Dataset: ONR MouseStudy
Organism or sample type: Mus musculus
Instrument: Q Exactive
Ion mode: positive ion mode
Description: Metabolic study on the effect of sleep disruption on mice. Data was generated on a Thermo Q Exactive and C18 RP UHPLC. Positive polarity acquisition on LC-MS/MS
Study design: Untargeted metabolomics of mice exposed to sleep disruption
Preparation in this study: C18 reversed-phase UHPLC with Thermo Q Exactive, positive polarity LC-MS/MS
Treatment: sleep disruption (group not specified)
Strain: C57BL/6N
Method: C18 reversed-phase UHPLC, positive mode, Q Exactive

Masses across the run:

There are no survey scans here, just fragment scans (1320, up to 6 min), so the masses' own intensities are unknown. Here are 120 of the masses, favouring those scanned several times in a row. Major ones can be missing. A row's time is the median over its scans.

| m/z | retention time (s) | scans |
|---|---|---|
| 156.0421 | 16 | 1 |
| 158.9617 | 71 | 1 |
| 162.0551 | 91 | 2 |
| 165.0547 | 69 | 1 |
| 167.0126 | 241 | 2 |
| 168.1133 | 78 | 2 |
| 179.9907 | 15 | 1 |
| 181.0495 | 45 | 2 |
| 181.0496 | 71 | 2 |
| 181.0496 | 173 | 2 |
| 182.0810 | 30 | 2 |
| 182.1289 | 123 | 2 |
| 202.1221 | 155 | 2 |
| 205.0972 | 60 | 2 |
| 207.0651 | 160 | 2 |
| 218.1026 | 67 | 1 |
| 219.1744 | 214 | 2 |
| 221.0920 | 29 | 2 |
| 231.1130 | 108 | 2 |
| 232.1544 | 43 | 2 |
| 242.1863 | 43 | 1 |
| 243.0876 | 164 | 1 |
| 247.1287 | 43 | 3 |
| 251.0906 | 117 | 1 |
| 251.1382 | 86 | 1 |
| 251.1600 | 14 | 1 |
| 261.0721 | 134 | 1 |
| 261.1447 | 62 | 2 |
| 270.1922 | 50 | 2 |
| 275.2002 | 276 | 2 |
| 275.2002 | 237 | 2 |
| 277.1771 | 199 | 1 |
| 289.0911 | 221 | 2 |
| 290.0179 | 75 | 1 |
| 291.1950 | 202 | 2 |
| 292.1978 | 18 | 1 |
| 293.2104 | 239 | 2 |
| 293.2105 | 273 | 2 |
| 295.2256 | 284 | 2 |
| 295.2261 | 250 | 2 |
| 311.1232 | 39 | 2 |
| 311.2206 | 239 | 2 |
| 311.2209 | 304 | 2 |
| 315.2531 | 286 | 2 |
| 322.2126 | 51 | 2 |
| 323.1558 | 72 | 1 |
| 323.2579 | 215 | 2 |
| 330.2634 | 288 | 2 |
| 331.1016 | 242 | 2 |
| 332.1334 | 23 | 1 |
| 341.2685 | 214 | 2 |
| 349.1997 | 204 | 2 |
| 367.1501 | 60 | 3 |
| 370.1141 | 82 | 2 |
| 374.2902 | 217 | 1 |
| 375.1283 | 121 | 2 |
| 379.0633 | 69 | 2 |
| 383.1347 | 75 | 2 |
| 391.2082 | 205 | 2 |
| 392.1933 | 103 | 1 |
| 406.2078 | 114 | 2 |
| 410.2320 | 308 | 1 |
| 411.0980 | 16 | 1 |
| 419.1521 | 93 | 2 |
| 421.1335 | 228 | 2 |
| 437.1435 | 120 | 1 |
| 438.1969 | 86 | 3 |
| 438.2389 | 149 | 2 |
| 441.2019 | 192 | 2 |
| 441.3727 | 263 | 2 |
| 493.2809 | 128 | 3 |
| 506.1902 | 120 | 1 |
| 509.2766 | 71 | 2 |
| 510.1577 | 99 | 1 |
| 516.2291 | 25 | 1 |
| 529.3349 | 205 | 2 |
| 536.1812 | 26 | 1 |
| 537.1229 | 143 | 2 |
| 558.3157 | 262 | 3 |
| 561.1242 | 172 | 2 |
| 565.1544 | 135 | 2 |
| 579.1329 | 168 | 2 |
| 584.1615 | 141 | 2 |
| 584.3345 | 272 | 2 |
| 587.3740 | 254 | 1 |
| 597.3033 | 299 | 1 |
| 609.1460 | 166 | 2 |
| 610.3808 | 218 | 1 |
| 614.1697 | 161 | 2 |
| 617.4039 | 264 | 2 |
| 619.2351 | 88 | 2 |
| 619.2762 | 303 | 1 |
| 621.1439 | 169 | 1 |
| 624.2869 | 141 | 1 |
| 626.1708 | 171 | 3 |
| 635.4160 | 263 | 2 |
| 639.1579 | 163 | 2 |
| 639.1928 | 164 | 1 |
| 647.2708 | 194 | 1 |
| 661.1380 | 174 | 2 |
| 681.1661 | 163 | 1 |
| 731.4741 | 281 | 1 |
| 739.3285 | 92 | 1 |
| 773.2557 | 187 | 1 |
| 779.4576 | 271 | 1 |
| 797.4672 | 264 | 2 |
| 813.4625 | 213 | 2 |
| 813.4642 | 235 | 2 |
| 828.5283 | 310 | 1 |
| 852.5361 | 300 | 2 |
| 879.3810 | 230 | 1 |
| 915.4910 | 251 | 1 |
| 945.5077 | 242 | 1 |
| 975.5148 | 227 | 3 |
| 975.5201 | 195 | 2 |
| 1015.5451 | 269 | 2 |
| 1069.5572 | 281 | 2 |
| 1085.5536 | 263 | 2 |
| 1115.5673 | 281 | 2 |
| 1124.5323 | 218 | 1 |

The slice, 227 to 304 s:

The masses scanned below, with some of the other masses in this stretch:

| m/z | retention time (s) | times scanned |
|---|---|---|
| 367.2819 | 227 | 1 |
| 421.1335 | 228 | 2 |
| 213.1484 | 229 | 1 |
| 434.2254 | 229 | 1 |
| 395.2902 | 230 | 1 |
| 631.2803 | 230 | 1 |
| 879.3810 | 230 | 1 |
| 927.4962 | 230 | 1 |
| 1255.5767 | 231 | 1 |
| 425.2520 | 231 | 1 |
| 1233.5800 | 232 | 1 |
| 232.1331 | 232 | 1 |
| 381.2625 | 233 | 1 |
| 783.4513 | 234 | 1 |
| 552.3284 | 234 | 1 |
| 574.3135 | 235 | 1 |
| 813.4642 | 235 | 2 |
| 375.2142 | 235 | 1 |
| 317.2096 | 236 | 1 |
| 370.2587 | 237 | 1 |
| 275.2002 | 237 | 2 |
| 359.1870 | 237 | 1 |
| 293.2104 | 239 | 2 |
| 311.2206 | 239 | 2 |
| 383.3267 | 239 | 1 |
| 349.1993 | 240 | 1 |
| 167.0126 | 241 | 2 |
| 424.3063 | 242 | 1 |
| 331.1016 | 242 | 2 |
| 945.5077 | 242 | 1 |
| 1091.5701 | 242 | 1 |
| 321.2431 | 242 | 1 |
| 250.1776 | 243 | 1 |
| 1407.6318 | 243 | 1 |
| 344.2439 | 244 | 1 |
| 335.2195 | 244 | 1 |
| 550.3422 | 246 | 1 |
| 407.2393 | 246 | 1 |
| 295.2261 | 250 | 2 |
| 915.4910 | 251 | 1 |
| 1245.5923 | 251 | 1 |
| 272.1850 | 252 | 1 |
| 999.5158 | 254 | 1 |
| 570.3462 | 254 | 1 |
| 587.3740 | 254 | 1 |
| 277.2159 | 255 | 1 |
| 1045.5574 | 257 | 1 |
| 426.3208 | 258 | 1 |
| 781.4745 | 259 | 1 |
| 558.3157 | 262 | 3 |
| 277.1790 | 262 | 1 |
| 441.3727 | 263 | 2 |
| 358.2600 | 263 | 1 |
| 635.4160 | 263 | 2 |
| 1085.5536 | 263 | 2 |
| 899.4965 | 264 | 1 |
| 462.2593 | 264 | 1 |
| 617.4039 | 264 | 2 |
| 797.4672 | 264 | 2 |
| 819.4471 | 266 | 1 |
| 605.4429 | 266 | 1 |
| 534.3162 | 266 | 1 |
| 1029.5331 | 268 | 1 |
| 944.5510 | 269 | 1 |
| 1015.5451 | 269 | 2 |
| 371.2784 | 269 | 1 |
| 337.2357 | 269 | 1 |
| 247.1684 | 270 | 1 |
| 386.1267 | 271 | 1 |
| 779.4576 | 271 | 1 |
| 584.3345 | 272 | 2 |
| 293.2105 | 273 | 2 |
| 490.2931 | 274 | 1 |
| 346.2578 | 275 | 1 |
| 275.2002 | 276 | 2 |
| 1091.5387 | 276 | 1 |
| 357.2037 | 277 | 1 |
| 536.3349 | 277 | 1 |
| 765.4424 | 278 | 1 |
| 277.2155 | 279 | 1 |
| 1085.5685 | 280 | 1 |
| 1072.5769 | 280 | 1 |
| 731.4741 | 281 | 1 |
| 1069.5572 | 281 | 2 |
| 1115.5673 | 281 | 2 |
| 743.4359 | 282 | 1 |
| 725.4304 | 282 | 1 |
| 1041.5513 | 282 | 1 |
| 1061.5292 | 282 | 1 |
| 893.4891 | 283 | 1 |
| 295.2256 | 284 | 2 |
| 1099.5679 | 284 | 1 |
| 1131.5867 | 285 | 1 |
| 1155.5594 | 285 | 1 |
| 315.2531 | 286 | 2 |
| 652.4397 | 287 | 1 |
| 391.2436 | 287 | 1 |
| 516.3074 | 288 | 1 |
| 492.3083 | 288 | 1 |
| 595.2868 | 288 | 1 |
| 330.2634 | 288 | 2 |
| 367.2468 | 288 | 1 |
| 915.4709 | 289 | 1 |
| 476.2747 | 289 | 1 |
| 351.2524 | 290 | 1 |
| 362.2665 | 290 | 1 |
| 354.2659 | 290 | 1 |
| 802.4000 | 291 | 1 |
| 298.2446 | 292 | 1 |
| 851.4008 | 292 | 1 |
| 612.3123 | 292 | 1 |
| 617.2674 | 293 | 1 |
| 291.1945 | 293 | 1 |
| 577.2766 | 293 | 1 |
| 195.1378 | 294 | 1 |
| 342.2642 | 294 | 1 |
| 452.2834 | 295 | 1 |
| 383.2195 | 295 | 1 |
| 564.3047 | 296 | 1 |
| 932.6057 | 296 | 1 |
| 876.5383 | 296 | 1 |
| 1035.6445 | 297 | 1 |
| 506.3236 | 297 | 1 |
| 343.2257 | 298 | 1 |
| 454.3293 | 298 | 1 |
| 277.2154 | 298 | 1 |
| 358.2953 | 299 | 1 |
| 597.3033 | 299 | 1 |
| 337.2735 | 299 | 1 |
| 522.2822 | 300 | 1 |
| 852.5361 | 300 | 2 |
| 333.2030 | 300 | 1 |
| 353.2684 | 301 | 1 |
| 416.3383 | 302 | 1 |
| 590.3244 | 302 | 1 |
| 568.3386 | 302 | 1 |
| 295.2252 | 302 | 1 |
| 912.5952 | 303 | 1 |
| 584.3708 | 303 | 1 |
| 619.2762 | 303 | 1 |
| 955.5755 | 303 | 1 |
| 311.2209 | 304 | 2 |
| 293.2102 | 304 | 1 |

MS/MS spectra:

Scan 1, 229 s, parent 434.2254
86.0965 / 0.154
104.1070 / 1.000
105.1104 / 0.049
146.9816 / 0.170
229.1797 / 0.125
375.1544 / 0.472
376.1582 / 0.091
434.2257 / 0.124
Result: [M+Na]+ of LPC 10:0, C18H38NO7P; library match, given at the level the spectrum supports. Compound class: lysophosphatidylcholine.
Assigned peaks:
- 434.2257 precursor
- 375.1544 C15H29NaO7P+ loss of C3H9N
- 229.1797 C13H25O3+
- 146.9816 C2H5NaO4P+
- 104.1070 C5H14NO+
- 86.0965 C5H12N+

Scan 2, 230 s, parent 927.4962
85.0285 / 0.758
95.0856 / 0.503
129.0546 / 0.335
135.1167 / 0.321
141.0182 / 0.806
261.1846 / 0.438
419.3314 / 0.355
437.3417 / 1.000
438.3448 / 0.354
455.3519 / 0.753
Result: Ion formula C47H75O18+; adduct and structure open.
Assigned peaks:
- 455.3519 C30H47O3+
- 437.3417 C30H45O2+
- 419.3314 C30H43O+
- 261.1846 C17H25O2+
- 141.0182 C6H5O4+
- 135.1167 C10H15+
- 129.0546 C6H9O3+
- 95.0856 C7H11+
- 85.0285 C4H5O2+

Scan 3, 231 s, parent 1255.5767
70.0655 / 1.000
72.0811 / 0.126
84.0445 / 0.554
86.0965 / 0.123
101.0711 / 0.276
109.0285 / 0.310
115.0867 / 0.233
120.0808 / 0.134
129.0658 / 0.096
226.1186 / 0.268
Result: By mass alone: 129.0658 C5H9N2O2+, 120.0808 C8H10N+, 115.0867 C5H11N2O+, 101.0711 C4H9N2O+, 86.0965 C5H12N+, 84.0445 C4H6NO+, 72.0811 C4H10N+, 70.0655 C4H8N+. Possible markers: 84.0445 (glutamate or glutamine fragment), 70.0655 (proline immonium). No confident formula. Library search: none.

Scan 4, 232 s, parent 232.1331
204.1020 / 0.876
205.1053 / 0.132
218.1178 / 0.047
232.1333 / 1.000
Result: Ion formula C14H18NO2+; adduct and structure open.
Assigned peaks:
- 232.1333 precursor
- 218.1178 C13H16NO2+ loss of CH2
- 204.1020 C12H14NO2+ loss of C2H4

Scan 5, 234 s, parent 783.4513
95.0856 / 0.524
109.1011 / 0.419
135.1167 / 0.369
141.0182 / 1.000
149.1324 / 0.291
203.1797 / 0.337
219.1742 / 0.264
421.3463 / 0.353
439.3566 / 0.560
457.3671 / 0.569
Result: Likely formula C41H66O14 ([M+H]+, ion C41H67O14+). Likely class: Prenol lipids.
Assigned peaks:
- 457.3671 C30H49O3+
- 439.3566 C30H47O2+
- 421.3463 C30H45O+
- 219.1742 C15H23O+
- 203.1797 C15H23+
- 149.1324 C11H17+
- 141.0182 C6H5O4+
- 135.1167 C10H15+
- 109.1011 C8H13+
- 95.0856 C7H11+

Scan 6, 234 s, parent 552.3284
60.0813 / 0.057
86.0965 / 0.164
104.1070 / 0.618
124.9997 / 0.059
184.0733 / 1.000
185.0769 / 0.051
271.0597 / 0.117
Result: Tentatively the lipid LPC 18:2;O2 (C26H50NO9P, [M+H]+).
Assigned peaks:
- 184.0733 C5H15NO4P+
- 124.9997 C2H6O4P+
- 104.1070 C5H14NO+
- 86.0965 C5H12N+
- 60.0813 C3H10N+

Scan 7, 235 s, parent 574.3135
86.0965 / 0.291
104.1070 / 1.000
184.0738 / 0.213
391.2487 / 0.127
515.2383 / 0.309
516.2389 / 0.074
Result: Elutes with scan 6, and the two masses fit one molecule, C26H50NO9P, as [M+H]+ there and [M+Na]+ here. Tentatively the lipid LPC 18:2;O2 (C26H50NO9P, [M+Na]+).
Assigned peaks:
- 515.2383 C23H41NaO9P+ loss of C3H9N
- 391.2487 C23H35O5+
- 104.1070 C5H14NO+
- 86.0965 C5H12N+

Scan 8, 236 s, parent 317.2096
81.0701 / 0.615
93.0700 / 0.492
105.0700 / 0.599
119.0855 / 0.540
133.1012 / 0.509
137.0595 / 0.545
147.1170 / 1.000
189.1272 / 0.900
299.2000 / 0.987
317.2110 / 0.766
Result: Ion formula C20H29O3+; adduct and structure open.
Assigned peaks:
- 317.2110 precursor
- 299.2000 C20H27O2+ loss of H2O
- 189.1272 C13H17O+
- 147.1170 C11H15+
- 137.0595 C8H9O2+
- 133.1012 C10H13+
- 119.0855 C9H11+
- 105.0700 C8H9+
- 93.0700 C7H9+
- 81.0701 C6H9+

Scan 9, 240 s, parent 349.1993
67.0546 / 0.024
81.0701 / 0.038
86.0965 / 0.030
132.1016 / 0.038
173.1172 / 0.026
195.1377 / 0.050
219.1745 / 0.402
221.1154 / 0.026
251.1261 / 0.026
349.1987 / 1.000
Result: Likely formula C18H30O5 ([M+Na]+, ion C18H30NaO5+).
Assigned peaks:
- 349.1987 precursor
- 251.1261 C12H20NaO4+ loss of C6H10O
- 221.1154 C11H18NaO3+
- 219.1745 C15H23O+
- 195.1377 C12H19O2+
- 173.1172 C9H17O3+
- 81.0701 C6H9+
- 67.0546 C5H7+

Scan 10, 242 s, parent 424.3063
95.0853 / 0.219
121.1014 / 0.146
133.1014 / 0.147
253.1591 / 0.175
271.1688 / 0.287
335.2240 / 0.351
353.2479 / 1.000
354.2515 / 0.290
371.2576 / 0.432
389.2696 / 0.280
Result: Likely formula C24H38O5 ([M+NH4]+, ion C24H42NO5+). Likely class: Steroids and steroid derivatives.
Assigned peaks:
- 389.2696 C24H37O4+ loss of H2O + NH3
- 371.2576 C24H35O3+ loss of 2 H2O + NH3
- 353.2479 C24H33O2+
- 133.1014 C10H13+
- 121.1014 C9H13+
- 95.0853 C7H11+
Possible structures for C24H38O5 [M+NH4]+ (probability):
- 3-alpha-7-beta-12-keto, CC(CCC(=O)O)C1CCC2C3C(O)CC4CC(O)CCC4(C)C3CC(=O)C12C, p=0.38
- CC(CCC(=O)O)C1CCC2C3OC(=O)CC4CC(O)CCC4(C)C3CCC12C, p=0.06
- 6beta,12alpha-Dihydroxy-3-oxo-5beta-cholan-24-oic Acid, CC(CCC(=O)O)C1CCC2C3CC(O)C4CC(=O)CCC4(C)C3CC(O)C12C, p=0.04
- CC(CCC(=O)O)C1CCC2C3CC(O)C4CC(O)CCC4(C)C3CC(=O)C12C, p=0.04
- not listed, p=0.48

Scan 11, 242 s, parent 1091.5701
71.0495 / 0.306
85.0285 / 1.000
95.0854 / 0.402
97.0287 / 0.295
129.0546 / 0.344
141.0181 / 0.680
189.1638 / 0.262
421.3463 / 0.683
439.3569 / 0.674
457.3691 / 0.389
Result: By mass alone: 97.0287 C5H5O2+, 95.0854 C7H11+, 85.0285 C4H5O2+, 71.0495 C4H7O+. No confident formula. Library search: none.

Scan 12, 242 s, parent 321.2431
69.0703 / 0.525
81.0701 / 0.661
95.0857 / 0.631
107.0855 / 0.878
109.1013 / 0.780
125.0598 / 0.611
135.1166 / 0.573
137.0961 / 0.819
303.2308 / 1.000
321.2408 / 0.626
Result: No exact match. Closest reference: FA 18:4 ([M+H]+ 277.2162), shifted by +44.0262 (+C2H4O). That gives C20H32O3 ([M+H]+). The formula is firmer than the structure.
Assigned peaks:
- 321.2408 precursor
- 303.2308 C20H31O2+ loss of H2O
- 137.0961 C9H13O+
- 135.1166 C10H15+
- 125.0598 C7H9O2+
- 109.1013 C8H13+
- 107.0855 C8H11+
- 95.0857 C7H11+
- 81.0701 C6H9+
- 69.0703 C5H9+

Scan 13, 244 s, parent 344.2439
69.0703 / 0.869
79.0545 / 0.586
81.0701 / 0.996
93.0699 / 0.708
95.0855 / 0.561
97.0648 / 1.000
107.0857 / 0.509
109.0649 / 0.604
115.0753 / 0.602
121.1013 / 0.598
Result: Elutes with scan 9, and the two masses fit one molecule, C18H30O5, as [M+Na]+ there and [M+NH4]+ here. The ion is then C18H34NO5+.
Assigned peaks:
- 121.1013 C9H13+
- 115.0753 C6H11O2+
- 109.0649 C7H9O+
- 107.0857 C8H11+
- 97.0648 C6H9O+
- 95.0855 C7H11+
- 93.0699 C7H9+
- 81.0701 C6H9+
- 79.0545 C6H7+
- 69.0703 C5H9+

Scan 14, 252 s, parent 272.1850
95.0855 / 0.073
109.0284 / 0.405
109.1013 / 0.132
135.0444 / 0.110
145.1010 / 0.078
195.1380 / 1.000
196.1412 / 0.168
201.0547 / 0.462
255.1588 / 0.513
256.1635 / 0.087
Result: Likely formula C14H22O4 ([M+NH4]+, ion C14H26NO4+).
Assigned peaks:
- 255.1588 C14H23O4+ loss of NH3
- 195.1380 C12H19O2+ loss of C2H7NO2
- 145.1010 C11H13+
- 135.0444 C8H7O2+
- 109.1013 C8H13+
- 109.0284 C6H5O2+
- 95.0855 C7H11+

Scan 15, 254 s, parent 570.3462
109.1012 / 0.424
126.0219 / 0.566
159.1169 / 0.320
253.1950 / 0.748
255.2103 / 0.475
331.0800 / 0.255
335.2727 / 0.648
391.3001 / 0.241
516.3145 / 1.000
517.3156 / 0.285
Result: Likely formula C30H51NO7S ([M+H]+, ion C30H52NO7S+). Likely class: Steroids and steroid derivatives.
Assigned peaks:
- 516.3145 C30H46NO4S+ loss of 3 H2O
- 391.3001 C28H39O+
- 255.2103 C19H27+
- 253.1950 C19H25+
- 159.1169 C12H15+
- 126.0219 C2H8NO3S+
- 109.1012 C8H13+

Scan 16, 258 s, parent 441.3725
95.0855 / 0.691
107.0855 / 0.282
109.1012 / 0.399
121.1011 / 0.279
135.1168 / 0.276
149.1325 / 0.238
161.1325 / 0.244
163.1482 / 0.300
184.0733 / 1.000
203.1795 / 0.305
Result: By mass alone: 163.1482 C12H19+, 161.1325 C12H17+, 149.1325 C11H17+, 135.1168 C10H15+, 121.1011 C9H13+, 109.1012 C8H13+, 107.0855 C8H11+, 95.0855 C7H11+. No confident formula. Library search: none.

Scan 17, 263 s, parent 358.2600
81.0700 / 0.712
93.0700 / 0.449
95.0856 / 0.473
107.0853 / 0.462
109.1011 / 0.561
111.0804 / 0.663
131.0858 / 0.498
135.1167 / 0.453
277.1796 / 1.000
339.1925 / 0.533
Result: Ion formula probably C19H36NO5+. Another ion of the same compound would help confirm this.
Assigned peaks:
- 277.1796 C17H25O3+
- 135.1167 C10H15+
- 131.0858 C10H11+
- 111.0804 C7H11O+
- 109.1011 C8H13+
- 107.0853 C8H11+
- 95.0856 C7H11+
- 93.0700 C7H9+
- 81.0700 C6H9+

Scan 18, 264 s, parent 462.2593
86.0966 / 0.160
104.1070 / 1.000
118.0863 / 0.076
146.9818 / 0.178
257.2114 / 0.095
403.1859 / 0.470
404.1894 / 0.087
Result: Likely the lipid LPC 12:0 (C20H42NO7P, [M+Na]+).
Assigned peaks:
- 403.1859 C17H33NaO7P+ loss of C3H9N
- 257.2114 C15H29O3+
- 146.9818 C2H5NaO4P+
- 118.0863 C5H12NO2+
- 104.1070 C5H14NO+
- 86.0966 C5H12N+

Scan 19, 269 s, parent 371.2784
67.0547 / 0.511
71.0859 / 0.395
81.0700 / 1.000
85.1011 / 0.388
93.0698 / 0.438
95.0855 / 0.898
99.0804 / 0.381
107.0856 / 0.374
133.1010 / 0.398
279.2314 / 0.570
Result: Likely formula C21H38O5 ([M+H]+, ion C21H39O5+).
Assigned peaks:
- 279.2314 C18H31O2+ loss of C3H8O3
- 133.1010 C10H13+
- 107.0856 C8H11+
- 99.0804 C6H11O+
- 95.0855 C7H11+
- 93.0698 C7H9+
- 85.1011 C6H13+
- 81.0700 C6H9+
- 71.0859 C5H11+
- 67.0547 C5H7+

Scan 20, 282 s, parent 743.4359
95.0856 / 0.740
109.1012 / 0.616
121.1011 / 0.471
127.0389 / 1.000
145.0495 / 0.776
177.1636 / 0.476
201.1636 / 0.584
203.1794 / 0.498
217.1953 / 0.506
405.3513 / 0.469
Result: By mass alone: 121.1011 C9H13+, 109.1012 C8H13+, 95.0856 C7H11+. Ranked ion formulas (unconfirmed): C42H63O11+, score 0.44. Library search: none.

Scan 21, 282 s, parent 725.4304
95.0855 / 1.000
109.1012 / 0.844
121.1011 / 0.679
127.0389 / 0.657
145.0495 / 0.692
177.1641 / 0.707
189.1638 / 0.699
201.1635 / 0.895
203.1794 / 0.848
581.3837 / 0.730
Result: Ranked ion formulas (unconfirmed): C35H65O15+, score 0.52. Top candidate: [M+H]+ of C35H64O15. Under C35H65O15+: fragments: 203.1794 C15H23+, 201.1635 C15H21+, 189.1638 C14H21+, 177.1641 C13H21+, 145.0495 C6H9O4+, 127.0389 C6H7O3+, 121.1011 C9H13+, 109.1012 C8H13+, 95.0855 C7H11+. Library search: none.

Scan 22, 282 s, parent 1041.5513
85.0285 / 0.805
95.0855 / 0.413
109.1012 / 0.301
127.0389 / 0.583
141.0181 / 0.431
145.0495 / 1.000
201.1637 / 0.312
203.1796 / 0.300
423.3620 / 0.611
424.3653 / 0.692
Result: By mass alone: 109.1012 C8H13+, 95.0855 C7H11+, 85.0285 C4H5O2+. No confident formula. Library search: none.

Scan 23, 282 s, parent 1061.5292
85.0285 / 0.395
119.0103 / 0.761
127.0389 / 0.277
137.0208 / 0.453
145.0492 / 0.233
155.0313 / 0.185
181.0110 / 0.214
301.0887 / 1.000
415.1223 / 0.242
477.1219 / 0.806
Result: [M+Na]+ of C53H82O20; a weak lead is 3-Rha(1-2)Ara(1-2)GluA-22-DDMP Soyasaponenol B (NMR), CC1=C(O)C(=O)CC(OC2CC(C)(C)CC3C4=CCC5C6(C)CCC(OC7OC(C(=O)O)C(O)C(O)C7OC7OCC(O)C(O)C7OC7OC(C)C(O)C(O)C7O)C(C)(CO)C6CCC5(C)C4(C)CCC23C)O1 or something close to it. Likely class: Organooxygen compounds.
Assigned peaks:
- 301.0887 C11H18NaO8+
- 181.0110 C6H6NaO5+
- 155.0313 C5H8NaO4+
- 145.0492 C6H9O4+
- 137.0208 C5H6NaO3+
- 127.0389 C6H7O3+
- 119.0103 C5H4NaO2+
- 85.0285 C4H5O2+

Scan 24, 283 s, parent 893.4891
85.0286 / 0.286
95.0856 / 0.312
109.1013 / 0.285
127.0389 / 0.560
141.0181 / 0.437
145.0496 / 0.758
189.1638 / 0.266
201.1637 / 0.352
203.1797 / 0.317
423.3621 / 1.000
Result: Ion formula probably C47H73O16+.
Assigned peaks:
- 423.3621 C30H47O+
- 203.1797 C15H23+
- 201.1637 C15H21+
- 189.1638 C14H21+
- 145.0496 C6H9O4+
- 141.0181 C6H5O4+
- 127.0389 C6H7O3+
- 109.1013 C8H13+
- 95.0856 C7H11+
- 85.0286 C4H5O2+

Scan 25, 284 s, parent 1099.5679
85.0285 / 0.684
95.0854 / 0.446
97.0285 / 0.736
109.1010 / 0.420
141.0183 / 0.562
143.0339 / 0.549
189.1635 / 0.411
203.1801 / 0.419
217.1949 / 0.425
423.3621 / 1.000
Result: Ion formula probably C55H87O22+.
Assigned peaks:
- 423.3621 C30H47O+
- 217.1949 C16H25+
- 203.1801 C15H23+
- 189.1635 C14H21+
- 143.0339 C6H7O4+
- 141.0183 C6H5O4+
- 109.1010 C8H13+
- 97.0285 C5H5O2+
- 95.0854 C7H11+
- 85.0285 C4H5O2+

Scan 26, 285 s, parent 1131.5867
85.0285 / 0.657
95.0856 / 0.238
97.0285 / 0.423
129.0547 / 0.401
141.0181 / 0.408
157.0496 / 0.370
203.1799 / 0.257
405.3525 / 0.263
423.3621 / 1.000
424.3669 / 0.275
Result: By mass alone: 95.0856 C7H11+, 85.0285 C4H5O2+. No confident formula. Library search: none.

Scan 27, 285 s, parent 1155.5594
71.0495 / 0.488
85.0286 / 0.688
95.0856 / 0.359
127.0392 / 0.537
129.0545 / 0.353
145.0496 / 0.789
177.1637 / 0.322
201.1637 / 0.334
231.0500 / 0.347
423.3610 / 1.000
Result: By mass alone: 127.0392 C6H7O3+, 95.0856 C7H11+, 85.0286 C4H5O2+, 71.0495 C4H7O+. No confident formula. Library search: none.

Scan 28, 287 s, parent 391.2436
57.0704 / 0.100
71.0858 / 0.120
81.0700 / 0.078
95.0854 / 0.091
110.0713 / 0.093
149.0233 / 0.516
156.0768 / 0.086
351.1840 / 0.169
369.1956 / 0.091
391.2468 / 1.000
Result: By mass alone: 95.0854 C7H11+, 81.0700 C6H9+, 71.0858 C5H11+, 57.0704 C4H9+. No confident formula. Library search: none.

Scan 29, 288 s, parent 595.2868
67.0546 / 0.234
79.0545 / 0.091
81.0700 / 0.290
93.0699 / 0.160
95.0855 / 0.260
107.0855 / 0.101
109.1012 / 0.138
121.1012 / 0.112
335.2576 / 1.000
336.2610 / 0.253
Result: Likely the lipid LPI 18:3 (C27H47O12P, [M+H]+).
Assigned peaks:
- 335.2576 C21H35O3+
- 121.1012 C9H13+
- 109.1012 C8H13+
- 107.0855 C8H11+
- 95.0855 C7H11+
- 93.0699 C7H9+
- 81.0700 C6H9+
- 79.0545 C6H7+
- 67.0546 C5H7+

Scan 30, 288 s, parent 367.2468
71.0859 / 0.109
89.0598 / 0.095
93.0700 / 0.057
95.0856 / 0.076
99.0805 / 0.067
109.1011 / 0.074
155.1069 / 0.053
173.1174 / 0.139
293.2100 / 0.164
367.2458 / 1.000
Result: Ion formula probably C19H36NaO5+. A better scan would help confirm this.
Assigned peaks:
- 367.2458 precursor
- 173.1174 C9H17O3+
- 155.1069 C9H15O2+
- 109.1011 C8H13+
- 99.0805 C6H11O+
- 95.0856 C7H11+
- 93.0700 C7H9+
- 71.0859 C5H11+
Possible structures for C19H36O5 [M+Na]+ (probability):
- bempedoic acid, CC(C)(CCCCCC(O)CCCCCC(C)(C)C(=O)O)C(=O)O, p=0.18
- not listed, p=0.82

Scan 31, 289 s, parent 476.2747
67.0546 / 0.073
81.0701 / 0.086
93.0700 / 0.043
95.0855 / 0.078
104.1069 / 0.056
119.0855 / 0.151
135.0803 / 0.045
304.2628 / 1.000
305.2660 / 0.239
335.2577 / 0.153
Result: [M+H]+ of C23H42NO7P; a weak lead is GP-NAE 18:3, CCC=CCC=CCC=CCCCCCCCC(=O)NCCOP(=O)(O)OCC(O)CO or something close to it. Likely class: Glycerophospholipids.
Assigned peaks:
- 335.2577 C21H35O3+
- 304.2628 C20H34NO+
- 135.0803 C9H11O+
- 119.0855 C9H11+
- 104.1069 C5H14NO+
- 95.0855 C7H11+
- 93.0700 C7H9+
- 81.0701 C6H9+
- 67.0546 C5H7+

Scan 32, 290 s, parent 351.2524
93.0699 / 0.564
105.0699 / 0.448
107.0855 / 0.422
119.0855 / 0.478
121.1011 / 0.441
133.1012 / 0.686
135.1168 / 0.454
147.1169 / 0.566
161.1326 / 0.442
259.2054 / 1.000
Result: Likely formula C21H34O4 ([M+H]+, ion C21H35O4+).
Assigned peaks:
- 259.2054 C18H27O+ loss of C3H8O3
- 161.1326 C12H17+
- 147.1169 C11H15+
- 135.1168 C10H15+
- 133.1012 C10H13+
- 121.1011 C9H13+
- 119.0855 C9H11+
- 107.0855 C8H11+
- 105.0699 C8H9+
- 93.0699 C7H9+

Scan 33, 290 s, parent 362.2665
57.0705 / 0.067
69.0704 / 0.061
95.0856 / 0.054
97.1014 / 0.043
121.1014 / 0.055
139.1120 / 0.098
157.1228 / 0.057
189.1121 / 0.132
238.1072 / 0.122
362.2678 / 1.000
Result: By mass alone: 157.1228 C9H17O2+, 139.1120 C9H15O+, 121.1014 C9H13+, 97.1014 C7H13+, 95.0856 C7H11+, 69.0704 C5H9+, 57.0705 C4H9+. No confident formula. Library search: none.

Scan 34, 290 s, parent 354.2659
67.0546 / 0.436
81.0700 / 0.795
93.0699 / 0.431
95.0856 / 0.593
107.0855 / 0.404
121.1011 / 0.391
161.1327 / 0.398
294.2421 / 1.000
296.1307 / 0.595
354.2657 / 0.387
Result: Likely formula C20H35NO4 ([M+H]+, ion C20H36NO4+).
Assigned peaks:
- 354.2657 precursor
- 294.2421 C18H32NO2+ loss of C2H4O2
- 161.1327 C12H17+
- 121.1011 C9H13+
- 107.0855 C8H11+
- 95.0856 C7H11+
- 93.0699 C7H9+
- 81.0700 C6H9+
- 67.0546 C5H7+

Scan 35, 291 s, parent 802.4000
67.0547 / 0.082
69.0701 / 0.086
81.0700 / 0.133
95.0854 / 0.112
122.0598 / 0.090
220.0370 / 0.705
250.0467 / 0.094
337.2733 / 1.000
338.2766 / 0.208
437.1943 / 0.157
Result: By mass alone: 95.0854 C7H11+, 81.0700 C6H9+, 69.0701 C5H9+, 67.0547 C5H7+. No confident formula. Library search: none.

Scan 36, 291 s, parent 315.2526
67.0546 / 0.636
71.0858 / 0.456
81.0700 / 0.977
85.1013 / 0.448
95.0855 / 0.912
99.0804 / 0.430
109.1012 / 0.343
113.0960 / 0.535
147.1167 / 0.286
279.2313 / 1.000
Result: Likely formula C18H34O4 ([M+H]+, ion C18H35O4+). Likely class: Fatty Acyls.
Assigned peaks:
- 279.2313 C18H31O2+ loss of 2 H2O
- 147.1167 C11H15+
- 113.0960 C7H13O+
- 109.1012 C8H13+
- 99.0804 C6H11O+
- 95.0855 C7H11+
- 85.1013 C6H13+
- 81.0700 C6H9+
- 71.0858 C5H11+
- 67.0546 C5H7+

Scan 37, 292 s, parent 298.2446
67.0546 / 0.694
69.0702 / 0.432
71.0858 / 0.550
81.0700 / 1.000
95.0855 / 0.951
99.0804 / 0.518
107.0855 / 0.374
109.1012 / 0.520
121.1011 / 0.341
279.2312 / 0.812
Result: Ion formula probably C18H33O3+. What was isolated is the M+1 isotope of that ion.

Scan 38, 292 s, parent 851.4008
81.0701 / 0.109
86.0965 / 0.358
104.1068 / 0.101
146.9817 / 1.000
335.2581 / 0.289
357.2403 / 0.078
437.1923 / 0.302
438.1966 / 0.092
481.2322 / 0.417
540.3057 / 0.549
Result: By mass alone: 104.1068 C5H14NO+, 86.0965 C5H12N+, 81.0701 C6H9+. No confident formula. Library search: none.

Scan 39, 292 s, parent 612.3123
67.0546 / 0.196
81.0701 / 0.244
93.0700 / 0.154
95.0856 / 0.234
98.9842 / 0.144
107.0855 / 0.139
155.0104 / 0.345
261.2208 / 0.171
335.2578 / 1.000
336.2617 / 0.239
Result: Appears at about the same time as scan 29, and together they fit one molecule, C27H47O12P, as [M+H]+ there and [M+NH4]+ here. Going by this scan only: By mass alone: 107.0855 C8H11+, 95.0856 C7H11+, 93.0700 C7H9+, 81.0701 C6H9+, 67.0546 C5H7+. Ranked ion formulas (unconfirmed): C32H47NNaO9+, score 0.09. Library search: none.

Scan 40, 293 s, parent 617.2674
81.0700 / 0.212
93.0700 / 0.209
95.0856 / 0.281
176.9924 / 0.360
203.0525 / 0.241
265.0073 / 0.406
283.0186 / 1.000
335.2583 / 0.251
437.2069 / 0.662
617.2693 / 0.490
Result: Appears at about the same time as scan 29, and together they fit one molecule, C27H47O12P, as [M+H]+ there and [M+Na]+ here. Tentatively the lipid LPI 18:3 (C27H47O12P, [M+Na]+).
Assigned peaks:
- 617.2693 precursor
- 437.2069 C21H35NaO6P+
- 335.2583 C21H35O3+
- 283.0186 C6H13NaO9P+
- 265.0073 C6H11NaO8P+
- 203.0525 C6H12NaO6+
- 176.9924 C3H7NaO5P+
- 95.0856 C7H11+
- 93.0700 C7H9+
- 81.0700 C6H9+

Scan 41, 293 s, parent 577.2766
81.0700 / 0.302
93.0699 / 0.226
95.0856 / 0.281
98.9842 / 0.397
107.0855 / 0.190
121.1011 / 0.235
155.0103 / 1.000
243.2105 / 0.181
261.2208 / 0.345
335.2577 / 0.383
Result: Ion formula probably C27H46O11P+.
Assigned peaks:
- 335.2577 C21H35O3+
- 261.2208 C18H29O+
- 243.2105 C18H27+
- 155.0103 C3H8O5P+
- 121.1011 C9H13+
- 107.0855 C8H11+
- 98.9842 H4O4P+
- 95.0856 C7H11+
- 93.0699 C7H9+
- 81.0700 C6H9+

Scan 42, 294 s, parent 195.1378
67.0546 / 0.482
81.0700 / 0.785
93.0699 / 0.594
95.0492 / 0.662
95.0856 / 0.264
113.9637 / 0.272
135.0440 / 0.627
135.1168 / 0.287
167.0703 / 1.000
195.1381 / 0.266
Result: Ion formula C12H19O2+; adduct and structure open.
Assigned peaks:
- 195.1381 precursor
- 135.1168 C10H15+ loss of C2H4O2
- 95.0856 C7H11+
- 95.0492 C6H7O+
- 93.0699 C7H9+
- 81.0700 C6H9+
- 67.0546 C5H7+

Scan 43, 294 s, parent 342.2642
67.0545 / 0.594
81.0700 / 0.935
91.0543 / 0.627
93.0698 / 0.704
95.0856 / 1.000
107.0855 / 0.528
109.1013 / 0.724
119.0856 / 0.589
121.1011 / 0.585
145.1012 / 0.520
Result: Ion formula probably C19H36NO4+. A better scan would help confirm this.
Assigned peaks:
- 145.1012 C11H13+
- 121.1011 C9H13+
- 119.0856 C9H11+
- 109.1013 C8H13+
- 107.0855 C8H11+
- 95.0856 C7H11+
- 93.0698 C7H9+
- 91.0543 C7H7+
- 81.0700 C6H9+
- 67.0545 C5H7+

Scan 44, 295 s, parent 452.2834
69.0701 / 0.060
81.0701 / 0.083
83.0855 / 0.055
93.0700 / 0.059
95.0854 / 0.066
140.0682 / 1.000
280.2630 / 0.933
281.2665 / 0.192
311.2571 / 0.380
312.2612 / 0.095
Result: By mass alone: 95.0854 C7H11+, 93.0700 C7H9+, 83.0855 C6H11+, 81.0701 C6H9+, 69.0701 C5H9+. No confident formula. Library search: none.

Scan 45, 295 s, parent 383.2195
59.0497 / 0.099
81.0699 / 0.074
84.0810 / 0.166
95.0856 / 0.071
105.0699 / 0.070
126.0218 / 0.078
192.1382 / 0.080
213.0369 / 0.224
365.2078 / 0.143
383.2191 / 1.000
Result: Neutral losses: H2O to 365.2078. By mass alone: 105.0699 C8H9+, 95.0856 C7H11+, 84.0810 C5H10N+, 81.0699 C6H9+, 59.0497 C3H7O+. Possible markers: 84.0810 (lysine or pipecolate immonium). No confident formula. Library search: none.

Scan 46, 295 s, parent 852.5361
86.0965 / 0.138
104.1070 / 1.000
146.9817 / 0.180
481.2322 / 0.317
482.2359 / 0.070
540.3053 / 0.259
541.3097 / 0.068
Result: Ion formula probably C44H80NNaO11P+.
Assigned peaks:
- 146.9817 C2H5NaO4P+
- 104.1070 C5H14NO+
- 86.0965 C5H12N+

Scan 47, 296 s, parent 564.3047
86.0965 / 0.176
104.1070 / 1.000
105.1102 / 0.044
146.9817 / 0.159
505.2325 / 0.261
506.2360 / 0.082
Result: Tentatively the lipid LPC 20:5 (C28H48NO7P, [M+Na]+).
Assigned peaks:
- 505.2325 C25H39NaO7P+ loss of C3H9N
- 146.9817 C2H5NaO4P+
- 104.1070 C5H14NO+
- 86.0965 C5H12N+

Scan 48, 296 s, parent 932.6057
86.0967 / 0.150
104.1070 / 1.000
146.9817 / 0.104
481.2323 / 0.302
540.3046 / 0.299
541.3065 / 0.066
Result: By mass alone: 104.1070 C5H14NO+, 86.0967 C5H12N+. Possible markers: 104.1070 (choline). No confident formula. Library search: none.

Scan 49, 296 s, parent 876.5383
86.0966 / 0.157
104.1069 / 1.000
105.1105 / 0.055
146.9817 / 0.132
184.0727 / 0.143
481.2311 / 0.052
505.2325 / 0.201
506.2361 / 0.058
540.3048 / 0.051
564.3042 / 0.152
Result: By mass alone: 104.1069 C5H14NO+, 86.0966 C5H12N+. Possible markers: 104.1069 (choline). No confident formula. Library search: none.

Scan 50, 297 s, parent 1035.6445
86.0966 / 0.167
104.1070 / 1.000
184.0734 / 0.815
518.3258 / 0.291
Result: Tentatively the lipid LPC 18:3 (C26H48NO7P, [2M+H]+). Another ion of the same compound would help confirm this.
Assigned peaks:
- 184.0734 C5H15NO4P+
- 104.1070 C5H14NO+
- 86.0966 C5H12N+

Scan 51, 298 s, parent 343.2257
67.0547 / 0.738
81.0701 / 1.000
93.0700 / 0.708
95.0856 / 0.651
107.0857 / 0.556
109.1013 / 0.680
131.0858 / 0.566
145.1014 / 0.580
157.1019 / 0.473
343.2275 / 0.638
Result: By mass alone: 157.1019 C12H13+, 145.1014 C11H13+, 131.0858 C10H11+, 109.1013 C8H13+, 107.0857 C8H11+, 95.0856 C7H11+, 93.0700 C7H9+, 81.0701 C6H9+, 67.0547 C5H7+. No confident formula. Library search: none.

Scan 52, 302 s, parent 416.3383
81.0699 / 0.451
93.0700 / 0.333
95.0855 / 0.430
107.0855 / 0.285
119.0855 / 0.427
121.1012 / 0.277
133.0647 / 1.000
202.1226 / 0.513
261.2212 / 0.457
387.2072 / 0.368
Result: Likely the lipid CAR 16:0;O (C23H45NO5, [M+H]+). A better scan would help confirm this.
Assigned peaks:
- 202.1226 C13H16NO+
- 133.0647 C9H9O+
- 121.1012 C9H13+
- 119.0855 C9H11+
- 107.0855 C8H11+
- 95.0855 C7H11+
- 93.0700 C7H9+
- 81.0699 C6H9+

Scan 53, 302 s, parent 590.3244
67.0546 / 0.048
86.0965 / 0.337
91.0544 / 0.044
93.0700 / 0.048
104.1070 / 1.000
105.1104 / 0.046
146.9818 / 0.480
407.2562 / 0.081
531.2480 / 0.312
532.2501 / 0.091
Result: Tentatively the lipid LPC 22:6 (C30H50NO7P, [M+Na]+).
Assigned peaks:
- 531.2480 C27H41NaO7P+ loss of C3H9N
- 146.9818 C2H5NaO4P+
- 104.1070 C5H14NO+
- 93.0700 C7H9+
- 91.0544 C7H7+
- 86.0965 C5H12N+
- 67.0546 C5H7+

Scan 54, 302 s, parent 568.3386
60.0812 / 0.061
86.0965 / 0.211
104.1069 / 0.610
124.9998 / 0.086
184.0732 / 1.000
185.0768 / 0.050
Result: Appears at about the same time as scan 53, and the two masses fit one molecule, C30H50NO7P, as [M+Na]+ there and [M+H]+ here. Fragments are those of a lysophosphatidylcholine. Mass fits LPC 22:6, C30H50NO7P, as [M+H]+. Double-bond position and branching are not determined.
Assigned peaks:
- 184.0732 C5H15NO4P+
- 124.9998 C2H6O4P+
- 104.1069 C5H14NO+
- 86.0965 C5H12N+
- 60.0812 C3H10N+

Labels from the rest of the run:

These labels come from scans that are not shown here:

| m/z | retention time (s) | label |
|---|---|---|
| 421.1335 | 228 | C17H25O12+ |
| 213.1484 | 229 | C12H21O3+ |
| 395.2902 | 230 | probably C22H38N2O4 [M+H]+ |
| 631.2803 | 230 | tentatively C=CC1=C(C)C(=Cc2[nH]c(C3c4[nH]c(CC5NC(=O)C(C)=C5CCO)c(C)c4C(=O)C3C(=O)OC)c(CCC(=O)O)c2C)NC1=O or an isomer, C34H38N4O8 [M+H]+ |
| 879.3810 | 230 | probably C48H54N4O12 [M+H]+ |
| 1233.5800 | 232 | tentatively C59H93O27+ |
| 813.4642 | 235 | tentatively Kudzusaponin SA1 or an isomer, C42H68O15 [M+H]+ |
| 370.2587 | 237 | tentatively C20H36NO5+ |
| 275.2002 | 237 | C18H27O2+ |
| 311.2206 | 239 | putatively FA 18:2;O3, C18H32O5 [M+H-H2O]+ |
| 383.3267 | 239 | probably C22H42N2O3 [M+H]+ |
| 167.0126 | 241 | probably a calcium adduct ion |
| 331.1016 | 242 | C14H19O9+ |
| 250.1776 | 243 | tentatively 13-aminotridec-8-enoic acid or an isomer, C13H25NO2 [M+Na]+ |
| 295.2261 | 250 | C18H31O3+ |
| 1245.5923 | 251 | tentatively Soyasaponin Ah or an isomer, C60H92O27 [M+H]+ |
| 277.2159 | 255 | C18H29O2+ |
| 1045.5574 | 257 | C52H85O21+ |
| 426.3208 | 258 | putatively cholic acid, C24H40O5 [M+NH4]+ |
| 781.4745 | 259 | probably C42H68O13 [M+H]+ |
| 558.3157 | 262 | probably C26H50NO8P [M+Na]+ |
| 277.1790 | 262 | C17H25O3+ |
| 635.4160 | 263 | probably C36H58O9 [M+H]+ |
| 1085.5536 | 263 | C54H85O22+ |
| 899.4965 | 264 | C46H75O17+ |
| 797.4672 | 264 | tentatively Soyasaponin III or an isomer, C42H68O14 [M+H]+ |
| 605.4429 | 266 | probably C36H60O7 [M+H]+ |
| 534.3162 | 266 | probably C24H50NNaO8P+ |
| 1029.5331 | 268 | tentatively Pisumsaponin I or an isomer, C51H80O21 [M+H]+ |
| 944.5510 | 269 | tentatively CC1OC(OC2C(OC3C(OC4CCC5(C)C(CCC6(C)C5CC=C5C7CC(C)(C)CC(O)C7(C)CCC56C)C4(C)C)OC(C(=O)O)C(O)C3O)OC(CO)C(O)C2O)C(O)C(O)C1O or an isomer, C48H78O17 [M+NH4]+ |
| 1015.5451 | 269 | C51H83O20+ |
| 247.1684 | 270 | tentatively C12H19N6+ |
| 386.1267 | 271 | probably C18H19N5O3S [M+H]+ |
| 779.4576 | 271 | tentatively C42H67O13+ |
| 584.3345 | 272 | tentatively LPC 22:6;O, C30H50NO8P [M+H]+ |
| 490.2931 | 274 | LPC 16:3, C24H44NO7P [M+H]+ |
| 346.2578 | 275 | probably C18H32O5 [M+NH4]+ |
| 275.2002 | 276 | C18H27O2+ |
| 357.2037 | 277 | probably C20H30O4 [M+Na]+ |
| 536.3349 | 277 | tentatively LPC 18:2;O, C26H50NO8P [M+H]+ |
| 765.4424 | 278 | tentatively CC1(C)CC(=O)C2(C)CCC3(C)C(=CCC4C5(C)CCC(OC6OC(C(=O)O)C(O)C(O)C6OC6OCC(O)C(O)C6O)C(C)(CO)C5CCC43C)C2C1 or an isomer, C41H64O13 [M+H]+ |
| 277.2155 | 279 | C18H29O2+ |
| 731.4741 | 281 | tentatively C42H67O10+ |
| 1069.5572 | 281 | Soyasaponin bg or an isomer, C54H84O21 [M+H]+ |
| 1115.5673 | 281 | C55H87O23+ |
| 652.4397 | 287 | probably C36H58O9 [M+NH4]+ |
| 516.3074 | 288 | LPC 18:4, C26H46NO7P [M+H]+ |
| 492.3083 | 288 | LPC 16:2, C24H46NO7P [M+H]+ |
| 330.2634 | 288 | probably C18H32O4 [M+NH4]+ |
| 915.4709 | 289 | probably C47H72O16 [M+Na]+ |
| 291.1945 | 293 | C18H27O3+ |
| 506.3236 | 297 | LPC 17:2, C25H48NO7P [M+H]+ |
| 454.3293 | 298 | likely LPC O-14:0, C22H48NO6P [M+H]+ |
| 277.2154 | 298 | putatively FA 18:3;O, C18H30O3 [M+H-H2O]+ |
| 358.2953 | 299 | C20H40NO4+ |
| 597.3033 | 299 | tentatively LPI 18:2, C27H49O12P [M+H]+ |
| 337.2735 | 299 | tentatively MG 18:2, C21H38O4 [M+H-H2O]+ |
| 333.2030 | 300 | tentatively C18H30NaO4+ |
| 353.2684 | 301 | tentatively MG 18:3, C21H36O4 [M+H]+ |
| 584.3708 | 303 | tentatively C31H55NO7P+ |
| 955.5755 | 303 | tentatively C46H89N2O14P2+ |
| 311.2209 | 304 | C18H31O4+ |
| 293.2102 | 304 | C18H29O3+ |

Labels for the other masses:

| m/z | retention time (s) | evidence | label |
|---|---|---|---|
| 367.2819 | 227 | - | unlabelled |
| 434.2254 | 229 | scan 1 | putatively LPC 10:0, C18H38NO7P [M+Na]+, often an added standard |
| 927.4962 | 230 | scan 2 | C47H75O18+ |
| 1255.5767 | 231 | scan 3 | unlabelled |
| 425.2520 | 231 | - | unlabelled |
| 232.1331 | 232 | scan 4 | C14H18NO2+ |
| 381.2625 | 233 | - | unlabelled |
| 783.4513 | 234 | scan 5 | probably C41H66O14 [M+H]+ |
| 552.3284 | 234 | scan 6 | tentatively LPC 18:2;O2, C26H50NO9P [M+H]+ |
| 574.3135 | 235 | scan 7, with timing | probably [M+Na]+ of the molecule that gives 552.3284 (tentatively LPC 18:2;O2) |
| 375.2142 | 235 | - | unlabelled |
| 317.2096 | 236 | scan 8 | C20H29O3+ |
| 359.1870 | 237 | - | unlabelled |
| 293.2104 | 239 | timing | probably [M+H-2H2O]+ of the molecule that gives 311.2206 (putatively FA 18:2;O3) |
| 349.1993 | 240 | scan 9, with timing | probably [M+Na]+ of the molecule that gives 344.2439 (C18H30O5) |
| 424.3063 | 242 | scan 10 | probably C24H38O5 [M+NH4]+ |
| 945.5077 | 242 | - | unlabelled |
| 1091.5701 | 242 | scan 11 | unlabelled |
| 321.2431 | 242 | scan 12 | probably C20H32O3 [M+H]+ |
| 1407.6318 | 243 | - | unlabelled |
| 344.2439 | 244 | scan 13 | probably C18H30O5 [M+NH4]+ |
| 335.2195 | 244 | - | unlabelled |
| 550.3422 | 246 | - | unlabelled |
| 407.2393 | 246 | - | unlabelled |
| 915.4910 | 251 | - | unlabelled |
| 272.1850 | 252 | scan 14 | probably C14H22O4 [M+NH4]+ |
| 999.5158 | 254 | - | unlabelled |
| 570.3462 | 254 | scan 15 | probably C30H51NO7S [M+H]+ |
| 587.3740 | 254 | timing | probably [M+NH4]+ of the molecule that gives 570.3462 (C30H51NO7S) |
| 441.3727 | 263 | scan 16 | unlabelled |
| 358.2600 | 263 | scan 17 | tentatively C19H36NO5+ |
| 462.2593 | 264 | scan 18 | likely LPC 12:0, C20H42NO7P [M+Na]+, often an added standard |
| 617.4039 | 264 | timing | probably [M+H-H2O]+ of the molecule that gives 635.4160 (C36H58O9) |
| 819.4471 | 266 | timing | probably [M+Na]+ of the molecule that gives 797.4672 (tentatively Soyasaponin III or an isomer) |
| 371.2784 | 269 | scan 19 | probably C21H38O5 [M+H]+ |
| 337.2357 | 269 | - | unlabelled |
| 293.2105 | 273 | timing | probably [M+H-2H2O]+ of the molecule that gives 346.2578 (C18H32O5) |
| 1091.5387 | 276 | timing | probably [M+Na]+ of the molecule that gives 1069.5572 (Soyasaponin bg or an isomer) |
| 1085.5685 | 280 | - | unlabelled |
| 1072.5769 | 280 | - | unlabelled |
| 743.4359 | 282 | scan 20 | unlabelled |
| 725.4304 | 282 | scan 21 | unlabelled |
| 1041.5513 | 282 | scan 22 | unlabelled |
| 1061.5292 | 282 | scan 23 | tentatively 3-Rha(1-2)Ara(1-2)GluA-22-DDMP Soyasaponenol B (NMR) or an isomer, C53H82O20 [M+Na]+ |
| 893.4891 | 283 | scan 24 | tentatively C47H73O16+ |
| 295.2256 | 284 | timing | probably [M+H-H2O]+ of the molecule that gives 330.2634 (C18H32O4) |
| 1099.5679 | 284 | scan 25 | tentatively C55H87O22+ |
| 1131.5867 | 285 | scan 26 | unlabelled |
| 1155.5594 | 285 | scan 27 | unlabelled |
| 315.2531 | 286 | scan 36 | probably C18H34O4 [M+H]+ |
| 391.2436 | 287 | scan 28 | unlabelled |
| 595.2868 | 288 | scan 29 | likely LPI 18:3, C27H47O12P [M+H]+ |
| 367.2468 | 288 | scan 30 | tentatively C19H36NaO5+ |
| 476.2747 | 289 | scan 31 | tentatively GP-NAE 18:3 or an isomer, C23H42NO7P [M+H]+ |
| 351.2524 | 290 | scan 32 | probably C21H34O4 [M+H]+ |
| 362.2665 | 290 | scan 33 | unlabelled |
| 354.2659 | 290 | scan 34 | probably C20H35NO4 [M+H]+ |
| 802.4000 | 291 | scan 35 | unlabelled |
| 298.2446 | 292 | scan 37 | perhaps an isotope peak of C18H33O3+ |
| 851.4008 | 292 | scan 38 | unlabelled |
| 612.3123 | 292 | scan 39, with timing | probably [M+NH4]+ of the molecule that gives 595.2868 (likely LPI 18:3) |
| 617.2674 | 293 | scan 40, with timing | probably [M+Na]+ of the molecule that gives 595.2868 (likely LPI 18:3) |
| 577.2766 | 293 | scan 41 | tentatively C27H46O11P+ |
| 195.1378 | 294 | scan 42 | C12H19O2+ |
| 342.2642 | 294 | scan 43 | tentatively C19H36NO4+ |
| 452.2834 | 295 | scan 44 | unlabelled |
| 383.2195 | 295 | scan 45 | unlabelled |
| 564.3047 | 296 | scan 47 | tentatively LPC 20:5, C28H48NO7P [M+Na]+ |
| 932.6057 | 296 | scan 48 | unlabelled |
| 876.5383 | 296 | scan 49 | unlabelled |
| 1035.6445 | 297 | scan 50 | tentatively LPC 18:3, C26H48NO7P [2M+H]+ |
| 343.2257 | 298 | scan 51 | unlabelled |
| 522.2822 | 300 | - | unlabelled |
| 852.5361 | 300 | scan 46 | tentatively C44H80NNaO11P+ |
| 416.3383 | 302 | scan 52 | likely CAR 16:0;O, C23H45NO5 [M+H]+ |
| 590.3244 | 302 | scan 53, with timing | probably [M+Na]+ of the molecule that gives 568.3386 (LPC 22:6) |
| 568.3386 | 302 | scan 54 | LPC 22:6, C30H50NO7P [M+H]+ |
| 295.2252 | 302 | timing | probably [M+H]+ of the molecule that gives 277.2154 (putatively FA 18:3;O) |
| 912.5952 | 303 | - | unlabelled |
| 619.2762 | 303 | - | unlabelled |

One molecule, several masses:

- At 234 s, 2 masses probably come from one molecule, tentatively LPC 18:2;O2 (C26H50NO9P): 552.3284 [M+H]+ and 574.3135 [M+Na]+.
- At 239 s, 2 masses probably come from one molecule, putatively FA 18:2;O3 (C18H32O5): 311.2206 [M+H-H2O]+ and 293.2104 [M+H-2H2O]+.
- At 244 s, 2 masses probably come from one molecule, C18H30O5: 344.2439 [M+NH4]+ and 349.1993 [M+Na]+.
- At 254 s, 2 masses probably come from one molecule, C30H51NO7S: 570.3462 [M+H]+ and 587.3740 [M+NH4]+.
- At 263 s, 2 masses probably come from one molecule, C36H58O9: 635.4160 [M+H]+ and 617.4039 [M+H-H2O]+.
- At 264 s, 2 masses probably come from one molecule, tentatively Soyasaponin III or an isomer (C42H68O14): 797.4672 [M+H]+ and 819.4471 [M+Na]+.
- At 275 s, 2 masses probably come from one molecule, C18H32O5: 346.2578 [M+NH4]+ and 293.2105 [M+H-2H2O]+.
- At 281 s, 2 masses probably come from one molecule, Soyasaponin bg or an isomer (C54H84O21): 1069.5572 [M+H]+ and 1091.5387 [M+Na]+.
- At 288 s, 3 masses probably come from one molecule, likely LPI 18:3 (C27H47O12P): 595.2868 [M+H]+, 617.2674 [M+Na]+ and 612.3123 [M+NH4]+.
- At 288 s, 2 masses probably come from one molecule, C18H32O4: 330.2634 [M+NH4]+ and 295.2256 [M+H-H2O]+.
- At 298 s, 2 masses probably come from one molecule, putatively FA 18:3;O (C18H30O3): 277.2154 [M+H-H2O]+ and 295.2252 [M+H]+.
- At 302 s, 2 masses probably come from one molecule, LPC 22:6 (C30H50NO7P): 568.3386 [M+H]+ and 590.3244 [M+Na]+.